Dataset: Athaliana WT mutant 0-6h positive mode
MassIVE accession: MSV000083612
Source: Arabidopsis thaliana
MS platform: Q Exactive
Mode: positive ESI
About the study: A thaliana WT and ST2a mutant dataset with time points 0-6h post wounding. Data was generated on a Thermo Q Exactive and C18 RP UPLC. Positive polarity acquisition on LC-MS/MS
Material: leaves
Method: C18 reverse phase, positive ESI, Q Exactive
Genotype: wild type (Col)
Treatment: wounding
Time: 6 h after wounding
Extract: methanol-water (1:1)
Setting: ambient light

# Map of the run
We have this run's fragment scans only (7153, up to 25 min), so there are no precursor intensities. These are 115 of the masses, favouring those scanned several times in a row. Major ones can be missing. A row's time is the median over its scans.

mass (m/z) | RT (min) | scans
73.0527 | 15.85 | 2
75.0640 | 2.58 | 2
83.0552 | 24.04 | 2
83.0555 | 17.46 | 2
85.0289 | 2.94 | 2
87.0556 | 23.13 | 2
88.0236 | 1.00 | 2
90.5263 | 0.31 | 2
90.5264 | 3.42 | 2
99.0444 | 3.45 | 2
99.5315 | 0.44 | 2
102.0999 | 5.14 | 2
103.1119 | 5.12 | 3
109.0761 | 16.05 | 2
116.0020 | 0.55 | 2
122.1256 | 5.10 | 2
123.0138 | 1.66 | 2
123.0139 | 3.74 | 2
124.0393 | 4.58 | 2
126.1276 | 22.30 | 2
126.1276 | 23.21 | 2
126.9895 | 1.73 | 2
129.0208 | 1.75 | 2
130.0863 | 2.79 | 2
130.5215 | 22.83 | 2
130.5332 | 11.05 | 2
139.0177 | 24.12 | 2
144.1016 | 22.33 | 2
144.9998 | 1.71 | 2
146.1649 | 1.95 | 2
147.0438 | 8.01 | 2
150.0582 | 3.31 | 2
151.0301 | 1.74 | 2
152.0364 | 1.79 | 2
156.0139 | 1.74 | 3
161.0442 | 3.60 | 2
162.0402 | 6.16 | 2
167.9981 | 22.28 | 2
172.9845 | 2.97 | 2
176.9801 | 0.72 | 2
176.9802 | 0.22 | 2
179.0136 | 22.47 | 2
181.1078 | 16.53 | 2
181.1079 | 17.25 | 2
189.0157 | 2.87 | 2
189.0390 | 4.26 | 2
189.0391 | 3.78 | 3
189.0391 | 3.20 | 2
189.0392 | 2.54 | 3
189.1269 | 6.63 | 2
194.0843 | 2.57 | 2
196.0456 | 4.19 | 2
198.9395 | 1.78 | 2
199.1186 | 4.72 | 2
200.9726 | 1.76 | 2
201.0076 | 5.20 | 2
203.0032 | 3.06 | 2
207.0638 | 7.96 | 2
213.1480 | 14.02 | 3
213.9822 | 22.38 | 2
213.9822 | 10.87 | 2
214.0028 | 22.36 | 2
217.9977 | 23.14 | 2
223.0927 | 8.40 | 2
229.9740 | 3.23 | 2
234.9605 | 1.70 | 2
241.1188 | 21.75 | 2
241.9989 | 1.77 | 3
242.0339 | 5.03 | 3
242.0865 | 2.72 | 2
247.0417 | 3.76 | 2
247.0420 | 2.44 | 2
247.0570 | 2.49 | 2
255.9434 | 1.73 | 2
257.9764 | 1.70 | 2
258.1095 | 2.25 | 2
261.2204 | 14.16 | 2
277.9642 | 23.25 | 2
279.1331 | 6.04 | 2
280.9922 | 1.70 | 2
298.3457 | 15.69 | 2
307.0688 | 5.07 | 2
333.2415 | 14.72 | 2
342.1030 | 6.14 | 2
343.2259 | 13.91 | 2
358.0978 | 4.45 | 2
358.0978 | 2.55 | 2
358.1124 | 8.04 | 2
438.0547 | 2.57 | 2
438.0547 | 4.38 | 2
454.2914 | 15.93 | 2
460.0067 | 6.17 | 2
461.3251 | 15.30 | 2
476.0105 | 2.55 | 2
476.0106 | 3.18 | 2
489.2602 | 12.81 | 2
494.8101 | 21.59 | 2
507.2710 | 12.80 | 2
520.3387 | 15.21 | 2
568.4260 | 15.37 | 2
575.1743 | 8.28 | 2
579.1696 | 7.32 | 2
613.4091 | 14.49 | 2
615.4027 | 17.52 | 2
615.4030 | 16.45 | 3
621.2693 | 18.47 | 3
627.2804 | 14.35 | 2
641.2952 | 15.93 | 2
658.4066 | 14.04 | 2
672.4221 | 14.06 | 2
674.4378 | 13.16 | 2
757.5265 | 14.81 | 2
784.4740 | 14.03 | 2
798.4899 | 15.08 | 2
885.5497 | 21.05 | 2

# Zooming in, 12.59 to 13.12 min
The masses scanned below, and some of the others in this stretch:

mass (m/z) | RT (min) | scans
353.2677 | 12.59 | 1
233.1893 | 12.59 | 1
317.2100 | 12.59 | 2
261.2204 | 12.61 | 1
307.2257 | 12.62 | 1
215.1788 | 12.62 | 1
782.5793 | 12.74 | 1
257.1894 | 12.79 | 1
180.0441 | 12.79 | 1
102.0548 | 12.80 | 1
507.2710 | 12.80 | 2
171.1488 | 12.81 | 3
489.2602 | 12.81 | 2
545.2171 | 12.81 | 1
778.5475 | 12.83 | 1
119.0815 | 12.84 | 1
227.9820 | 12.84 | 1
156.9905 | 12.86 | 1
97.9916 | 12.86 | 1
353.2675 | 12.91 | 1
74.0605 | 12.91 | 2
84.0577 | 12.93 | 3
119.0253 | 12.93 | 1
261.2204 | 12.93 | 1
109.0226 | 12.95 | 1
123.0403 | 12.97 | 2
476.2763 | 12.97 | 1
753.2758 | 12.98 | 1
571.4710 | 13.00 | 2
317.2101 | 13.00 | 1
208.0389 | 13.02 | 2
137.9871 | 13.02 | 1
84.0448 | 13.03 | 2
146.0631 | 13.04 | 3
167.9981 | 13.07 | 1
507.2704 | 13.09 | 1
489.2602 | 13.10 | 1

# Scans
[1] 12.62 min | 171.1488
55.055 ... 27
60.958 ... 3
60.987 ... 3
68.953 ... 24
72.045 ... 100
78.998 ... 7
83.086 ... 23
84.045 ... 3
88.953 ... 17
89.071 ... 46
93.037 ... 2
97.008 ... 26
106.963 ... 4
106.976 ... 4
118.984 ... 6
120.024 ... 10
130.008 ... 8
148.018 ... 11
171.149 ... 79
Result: [M+H]+ of C9H18N2O; best candidate, uncertain: 3-Cyclohexyl-1,1-dimethylurea, CN(C)C(=O)NC1CCCCC1. (p = 0.51).
Peak formulas, by exact mass: m/z 171.149 precursor | m/z 89.071 C3H9N2O+ loss of C6H10 | m/z 83.086 C6H11+ loss of C3H8N2O | m/z 72.045 C3H6NO+ loss of C6H13N | m/z 55.055 C4H7+
Chance of each structure for C9H18N2O [M+H]+: 51% 3-Cyclohexyl-1,1-dimethylurea, CN(C)C(=O)NC1CCCCC1 | 49% other

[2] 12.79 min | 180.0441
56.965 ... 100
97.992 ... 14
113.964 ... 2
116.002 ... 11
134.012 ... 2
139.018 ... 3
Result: Likely calcium adduct ion: CaC6H10N3O+. (p = 0.90)

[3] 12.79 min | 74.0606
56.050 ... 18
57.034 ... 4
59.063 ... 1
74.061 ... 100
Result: Best ion formula, uncertain: C3H8NO+. (p = 0.70).
Peak formulas, by exact mass: m/z 74.061 precursor | m/z 57.034 C3H5O+ loss of NH3 | m/z 56.050 C3H6N+ loss of H2O
Chance of each structure for C3H7NO [M+H]+: 5% 3-methylaziridin-2-ol, CC1NC1O | 4% N-Methylacetamide, CNC(C)=O | 4% Propanamide, CCC(N)=O | 87% other

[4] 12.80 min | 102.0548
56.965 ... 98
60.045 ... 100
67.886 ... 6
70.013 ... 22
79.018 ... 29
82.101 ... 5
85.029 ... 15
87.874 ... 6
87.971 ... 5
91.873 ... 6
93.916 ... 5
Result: Ion formula C4H8NO2+; adduct and structure open. Some main peaks are unassigned, so the spectrum may be mixed.

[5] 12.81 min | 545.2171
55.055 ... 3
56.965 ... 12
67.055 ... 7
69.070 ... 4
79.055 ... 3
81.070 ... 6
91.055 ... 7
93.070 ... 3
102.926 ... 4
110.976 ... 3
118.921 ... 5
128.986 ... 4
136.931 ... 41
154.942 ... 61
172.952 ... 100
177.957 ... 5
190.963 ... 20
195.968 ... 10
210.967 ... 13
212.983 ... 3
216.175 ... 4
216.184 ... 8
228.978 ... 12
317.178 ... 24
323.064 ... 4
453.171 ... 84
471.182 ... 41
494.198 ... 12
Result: Fragments with one fitting formula: 91.055 C7H7+, 81.070 C6H9+, 67.055 C5H7+. Candidate ion formulas, none certain: C27H38NaO8S+, score 0.09. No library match.

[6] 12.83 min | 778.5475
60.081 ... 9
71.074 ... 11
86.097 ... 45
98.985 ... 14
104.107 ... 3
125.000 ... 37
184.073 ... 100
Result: Fragments with one fitting formula: 86.097 C5H12N+, 60.081 C3H10N+. No confident formula. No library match.

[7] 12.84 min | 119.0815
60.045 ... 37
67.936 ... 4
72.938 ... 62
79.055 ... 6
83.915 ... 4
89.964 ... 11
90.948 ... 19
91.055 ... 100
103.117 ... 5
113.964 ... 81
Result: Best ion formula, uncertain: C4H11N2O2+. Some main peaks are unassigned, so the spectrum may be mixed.

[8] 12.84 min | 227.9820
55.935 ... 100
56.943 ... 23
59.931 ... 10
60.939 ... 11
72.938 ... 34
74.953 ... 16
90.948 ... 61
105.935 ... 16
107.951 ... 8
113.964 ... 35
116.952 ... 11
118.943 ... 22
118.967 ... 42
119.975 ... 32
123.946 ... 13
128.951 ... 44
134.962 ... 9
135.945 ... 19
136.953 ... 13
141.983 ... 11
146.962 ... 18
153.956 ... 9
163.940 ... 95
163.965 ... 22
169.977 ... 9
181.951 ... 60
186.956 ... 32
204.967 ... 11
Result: Reads as inorganic or metal-containing ion. (p = 0.80)

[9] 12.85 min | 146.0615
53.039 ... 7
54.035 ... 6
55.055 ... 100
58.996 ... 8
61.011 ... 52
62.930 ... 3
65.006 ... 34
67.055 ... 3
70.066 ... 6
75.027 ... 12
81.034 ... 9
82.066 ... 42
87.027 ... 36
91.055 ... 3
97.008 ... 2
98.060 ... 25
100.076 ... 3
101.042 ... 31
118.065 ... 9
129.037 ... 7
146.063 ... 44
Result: Ion C6H12NOS+, likely [M+H]+ of C6H11NOS; structure open. (p = 0.85).
Peak formulas, by exact mass: m/z 146.063 precursor | m/z 129.037 C6H9OS+ loss of NH3 | m/z 101.042 C5H9S+ loss of CH3NO | m/z 98.060 C5H8NO+ loss of CH4S | m/z 87.027 C4H7S+ loss of C2H5NO | m/z 82.066 C5H8N+ loss of CH4OS | m/z 81.034 C5H5O+ | m/z 75.027 C3H7S+ loss of C3H5NO | m/z 70.066 C4H8N+ loss of C2H4OS | m/z 65.006 CH5OS+ loss of C5H7N | m/z 61.011 C2H5S+ loss of C4H7NO | m/z 58.996 C2H3S+ loss of C4H9NO | m/z 55.055 C4H7+ loss of C2H5NOS | m/z 54.035 C3H4N+ loss of C3H8OS | m/z 53.039 C4H5+ loss of C2H7NOS

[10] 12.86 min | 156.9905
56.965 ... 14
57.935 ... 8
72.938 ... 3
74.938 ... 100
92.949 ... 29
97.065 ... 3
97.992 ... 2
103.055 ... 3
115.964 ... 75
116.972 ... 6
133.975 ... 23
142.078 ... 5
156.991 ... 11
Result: Reads as inorganic or metal-containing ion. (p = 0.80)

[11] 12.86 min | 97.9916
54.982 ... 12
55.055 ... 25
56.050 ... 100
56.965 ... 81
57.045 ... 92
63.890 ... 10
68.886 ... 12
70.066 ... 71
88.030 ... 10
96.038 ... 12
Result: No confident formula. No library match.

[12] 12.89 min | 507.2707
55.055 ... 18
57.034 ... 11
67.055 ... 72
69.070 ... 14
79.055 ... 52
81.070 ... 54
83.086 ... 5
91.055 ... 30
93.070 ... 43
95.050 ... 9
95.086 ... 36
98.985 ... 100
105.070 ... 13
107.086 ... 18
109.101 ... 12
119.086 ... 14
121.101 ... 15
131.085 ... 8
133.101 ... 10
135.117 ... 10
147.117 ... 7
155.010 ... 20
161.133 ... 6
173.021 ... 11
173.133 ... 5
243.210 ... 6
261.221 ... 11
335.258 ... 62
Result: Likely the lipid LPG 18:3 (C24H43O9P, [M+H]+). (p = 0.89).
Peak formulas, by exact mass: m/z 335.258 C21H35O3+ | m/z 261.221 C18H29O+ | m/z 173.133 C13H17+ | m/z 173.021 C3H10O6P+ | m/z 161.133 C12H17+ | m/z 155.010 C3H8O5P+ | m/z 147.117 C11H15+ | m/z 135.117 C10H15+ | m/z 133.101 C10H13+ | m/z 131.085 C10H11+ | m/z 121.101 C9H13+ | m/z 119.086 C9H11+ | m/z 109.101 C8H13+ | m/z 107.086 C8H11+ | m/z 105.070 C8H9+ | m/z 98.985 H4O4P+ | m/z 95.086 C7H11+ | m/z 95.050 C6H7O+ | m/z 93.070 C7H9+ | m/z 91.055 C7H7+ | m/z 83.086 C6H11+ | m/z 81.070 C6H9+ | m/z 79.055 C6H7+ | m/z 69.070 C5H9+ | m/z 67.055 C5H7+ | m/z 57.034 C3H5O+ | m/z 55.055 C4H7+

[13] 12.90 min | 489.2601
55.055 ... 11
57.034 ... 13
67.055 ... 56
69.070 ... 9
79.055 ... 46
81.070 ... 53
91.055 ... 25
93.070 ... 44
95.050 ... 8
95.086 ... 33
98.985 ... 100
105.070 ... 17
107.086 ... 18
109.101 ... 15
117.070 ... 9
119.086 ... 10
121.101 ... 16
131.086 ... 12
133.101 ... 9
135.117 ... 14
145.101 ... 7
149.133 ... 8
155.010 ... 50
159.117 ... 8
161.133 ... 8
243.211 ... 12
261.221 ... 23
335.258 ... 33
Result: Comes out with scan 12, and together they fit one molecule, C24H43O9P, as [M+H]+ there and [M+H-H2O]+ here. The ion is then C24H42O8P+.
Peak formulas, by exact mass: m/z 335.258 C21H35O3+ | m/z 261.221 C18H29O+ | m/z 243.211 C18H27+ | m/z 161.133 C12H17+ | m/z 159.117 C12H15+ | m/z 155.010 C3H8O5P+ | m/z 149.133 C11H17+ | m/z 145.101 C11H13+ | m/z 135.117 C10H15+ | m/z 133.101 C10H13+ | m/z 131.086 C10H11+ | m/z 121.101 C9H13+ | m/z 119.086 C9H11+ | m/z 117.070 C9H9+ | m/z 109.101 C8H13+ | m/z 107.086 C8H11+ | m/z 105.070 C8H9+ | m/z 98.985 H4O4P+ | m/z 95.086 C7H11+ | m/z 95.050 C6H7O+ | m/z 93.070 C7H9+ | m/z 91.055 C7H7+ | m/z 81.070 C6H9+ | m/z 79.055 C6H7+ | m/z 69.070 C5H9+ | m/z 67.055 C5H7+ | m/z 57.034 C3H5O+ | m/z 55.055 C4H7+

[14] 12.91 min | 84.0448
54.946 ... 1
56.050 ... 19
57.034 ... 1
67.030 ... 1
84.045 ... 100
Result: Ion C4H6NO+, likely [M+H]+ of C4H5NO; structure open. (p = 0.71).
Peak formulas, by exact mass: m/z 84.045 precursor | m/z 57.034 C3H5O+ loss of HCN | m/z 56.050 C3H6N+ loss of CO

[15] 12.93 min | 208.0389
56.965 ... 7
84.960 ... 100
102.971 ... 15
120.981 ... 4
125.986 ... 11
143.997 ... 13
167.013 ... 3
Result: Reads as inorganic or metal-containing ion. (p = 0.80)

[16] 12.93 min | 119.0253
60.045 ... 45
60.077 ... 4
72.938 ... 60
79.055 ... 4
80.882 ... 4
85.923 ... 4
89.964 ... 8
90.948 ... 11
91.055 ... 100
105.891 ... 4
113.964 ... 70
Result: No confident formula. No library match.

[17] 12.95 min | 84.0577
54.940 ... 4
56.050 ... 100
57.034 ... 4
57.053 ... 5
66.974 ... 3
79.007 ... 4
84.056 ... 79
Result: Ion C3H6N3+, likely [M+H]+ of C3H5N3; structure open.

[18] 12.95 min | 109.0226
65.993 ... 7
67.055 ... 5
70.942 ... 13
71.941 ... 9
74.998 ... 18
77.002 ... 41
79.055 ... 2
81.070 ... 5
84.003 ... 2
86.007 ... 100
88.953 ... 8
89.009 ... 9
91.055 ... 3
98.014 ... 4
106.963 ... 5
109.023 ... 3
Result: No confident formula. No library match.

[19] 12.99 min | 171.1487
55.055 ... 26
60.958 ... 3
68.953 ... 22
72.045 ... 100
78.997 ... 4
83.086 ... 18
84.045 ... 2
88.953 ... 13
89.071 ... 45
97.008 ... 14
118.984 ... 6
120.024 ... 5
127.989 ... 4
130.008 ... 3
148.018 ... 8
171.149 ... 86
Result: [M+H]+ of C9H18N2O; best candidate, uncertain: 3-Cyclohexyl-1,1-dimethylurea, CN(C)C(=O)NC1CCCCC1. (p = 0.51).
Peak formulas, by exact mass: m/z 171.149 precursor | m/z 89.071 C3H9N2O+ loss of C6H10 | m/z 83.086 C6H11+ loss of C3H8N2O | m/z 72.045 C3H6NO+ loss of C6H13N | m/z 55.055 C4H7+
Chance of each structure for C9H18N2O [M+H]+: 51% 3-Cyclohexyl-1,1-dimethylurea, CN(C)C(=O)NC1CCCCC1 | 49% other

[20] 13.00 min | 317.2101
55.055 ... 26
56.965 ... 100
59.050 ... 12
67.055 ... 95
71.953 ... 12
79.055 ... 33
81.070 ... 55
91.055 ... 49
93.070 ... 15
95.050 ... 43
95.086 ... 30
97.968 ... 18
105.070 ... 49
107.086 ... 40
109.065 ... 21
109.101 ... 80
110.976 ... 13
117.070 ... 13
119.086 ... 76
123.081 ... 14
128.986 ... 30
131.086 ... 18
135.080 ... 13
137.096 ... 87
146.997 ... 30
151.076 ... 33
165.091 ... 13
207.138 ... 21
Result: Ion formula C20H29O3+; adduct and structure open. May be an in-source fragment. (p = 1.00).
Peak formulas, by exact mass: m/z 207.138 C13H19O2+ | m/z 165.091 C10H13O2+ | m/z 151.076 C9H11O2+ | m/z 137.096 C9H13O+ | m/z 135.080 C9H11O+ | m/z 131.086 C10H11+ | m/z 123.081 C8H11O+ | m/z 119.086 C9H11+ | m/z 117.070 C9H9+ | m/z 109.101 C8H13+ | m/z 109.065 C7H9O+ | m/z 107.086 C8H11+ | m/z 105.070 C8H9+ | m/z 95.086 C7H11+ | m/z 95.050 C6H7O+ | m/z 93.070 C7H9+ | m/z 91.055 C7H7+ | m/z 81.070 C6H9+ | m/z 79.055 C6H7+ | m/z 67.055 C5H7+ | m/z 59.050 C3H7O+ | m/z 55.055 C4H7+

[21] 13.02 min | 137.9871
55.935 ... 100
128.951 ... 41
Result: Reads as inorganic or metal-containing ion. (p = 0.80)

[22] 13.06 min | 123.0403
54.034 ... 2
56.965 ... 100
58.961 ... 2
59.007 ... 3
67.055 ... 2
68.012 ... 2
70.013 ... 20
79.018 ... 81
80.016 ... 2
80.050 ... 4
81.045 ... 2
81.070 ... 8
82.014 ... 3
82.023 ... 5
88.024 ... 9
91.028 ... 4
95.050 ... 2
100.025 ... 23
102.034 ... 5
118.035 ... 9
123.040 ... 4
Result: No confident formula. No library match.

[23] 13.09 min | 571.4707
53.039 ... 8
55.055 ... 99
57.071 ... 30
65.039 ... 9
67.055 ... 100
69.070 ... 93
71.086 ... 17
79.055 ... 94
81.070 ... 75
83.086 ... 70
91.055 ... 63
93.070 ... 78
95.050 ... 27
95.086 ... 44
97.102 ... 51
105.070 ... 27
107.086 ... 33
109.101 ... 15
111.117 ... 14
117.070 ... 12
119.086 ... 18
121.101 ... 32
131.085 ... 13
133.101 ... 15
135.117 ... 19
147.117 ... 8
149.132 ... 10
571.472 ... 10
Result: Best ion formula, uncertain: C37H63O4+. (p = 0.73).
Peak formulas, by exact mass: m/z 571.472 precursor | m/z 149.132 C11H17+ | m/z 147.117 C11H15+ | m/z 135.117 C10H15+ | m/z 133.101 C10H13+ | m/z 131.085 C10H11+ | m/z 121.101 C9H13+ | m/z 119.086 C9H11+ | m/z 117.070 C9H9+ | m/z 111.117 C8H15+ | m/z 109.101 C8H13+ | m/z 107.086 C8H11+ | m/z 105.070 C8H9+ | m/z 97.102 C7H13+ | m/z 95.086 C7H11+ | m/z 95.050 C6H7O+ | m/z 93.070 C7H9+ | m/z 91.055 C7H7+ | m/z 83.086 C6H11+ | m/z 81.070 C6H9+ | m/z 79.055 C6H7+ | m/z 71.086 C5H11+ | m/z 69.070 C5H9+ | m/z 67.055 C5H7+ | m/z 65.039 C5H5+ | m/z 57.071 C4H9+ | m/z 55.055 C4H7+ | m/z 53.039 C4H5+

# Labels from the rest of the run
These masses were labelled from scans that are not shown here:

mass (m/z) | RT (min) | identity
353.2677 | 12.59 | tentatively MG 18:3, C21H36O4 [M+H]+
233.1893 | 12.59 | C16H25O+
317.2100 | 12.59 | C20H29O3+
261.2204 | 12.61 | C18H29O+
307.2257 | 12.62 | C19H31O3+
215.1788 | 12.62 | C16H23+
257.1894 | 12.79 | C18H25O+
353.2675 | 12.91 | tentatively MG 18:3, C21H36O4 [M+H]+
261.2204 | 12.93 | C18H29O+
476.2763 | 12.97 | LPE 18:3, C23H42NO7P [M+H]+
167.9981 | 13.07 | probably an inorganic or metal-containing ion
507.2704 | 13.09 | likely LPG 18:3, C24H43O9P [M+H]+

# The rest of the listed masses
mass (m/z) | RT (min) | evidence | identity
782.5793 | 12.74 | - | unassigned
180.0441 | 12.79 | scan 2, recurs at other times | probably a calcium adduct ion (perhaps background, or a peak's tail)
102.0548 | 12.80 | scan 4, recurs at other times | probably C4H8NO2+ (the spectrum may be mixed) (perhaps background, or a peak's tail)
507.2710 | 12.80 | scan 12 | likely LPG 18:3, C24H43O9P [M+H]+
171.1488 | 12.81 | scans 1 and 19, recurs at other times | tentatively 3-Cyclohexyl-1,1-dimethylurea, C9H18N2O [M+H]+ (perhaps background, or a peak's tail)
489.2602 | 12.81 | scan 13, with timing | probably [M+H-H2O]+ of the molecule that gives 507.2710 (likely LPG 18:3)
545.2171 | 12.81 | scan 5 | unassigned
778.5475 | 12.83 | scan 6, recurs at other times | unassigned (perhaps background, or a peak's tail)
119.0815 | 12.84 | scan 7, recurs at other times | tentatively C4H11N2O2+ (the spectrum may be mixed) (perhaps background, or a peak's tail)
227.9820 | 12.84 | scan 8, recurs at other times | probably an inorganic or metal-containing ion (perhaps background, or a peak's tail)
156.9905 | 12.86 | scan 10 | probably an inorganic or metal-containing ion
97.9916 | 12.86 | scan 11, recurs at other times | unassigned (perhaps background, or a peak's tail)
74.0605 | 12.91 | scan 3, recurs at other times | tentatively C3H8NO+ (perhaps background, or a peak's tail)
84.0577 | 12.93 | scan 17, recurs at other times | probably C3H5N3 [M+H]+ (perhaps background, or a peak's tail)
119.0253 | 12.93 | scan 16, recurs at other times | unassigned (perhaps background, or a peak's tail)
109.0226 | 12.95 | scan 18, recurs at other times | unassigned (perhaps background, or a peak's tail)
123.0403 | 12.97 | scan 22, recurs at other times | unassigned (perhaps background, or a peak's tail)
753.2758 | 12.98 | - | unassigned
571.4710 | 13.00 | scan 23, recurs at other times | tentatively C37H63O4+ (perhaps background, or a peak's tail)
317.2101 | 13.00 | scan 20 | C20H29O3+
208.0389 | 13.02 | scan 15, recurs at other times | probably an inorganic or metal-containing ion (perhaps background, or a peak's tail)
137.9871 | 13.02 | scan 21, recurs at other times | probably an inorganic or metal-containing ion (perhaps background, or a peak's tail)
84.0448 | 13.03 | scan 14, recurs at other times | probably C4H5NO [M+H]+ (perhaps background, or a peak's tail)
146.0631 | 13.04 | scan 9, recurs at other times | probably C6H11NOS [M+H]+ (perhaps background, or a peak's tail)
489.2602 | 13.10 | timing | probably [M+H-H2O]+ of the molecule that gives 507.2704 (likely LPG 18:3)

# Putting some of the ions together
- At 12.80 min, 2 masses probably come from one molecule, likely LPG 18:3 (C24H43O9P): 507.2710 [M+H]+ and 489.2602 [M+H-H2O]+.
- At 13.09 min, 2 masses probably come from one molecule, likely LPG 18:3 (C24H43O9P): 507.2704 [M+H]+ and 489.2602 [M+H-H2O]+.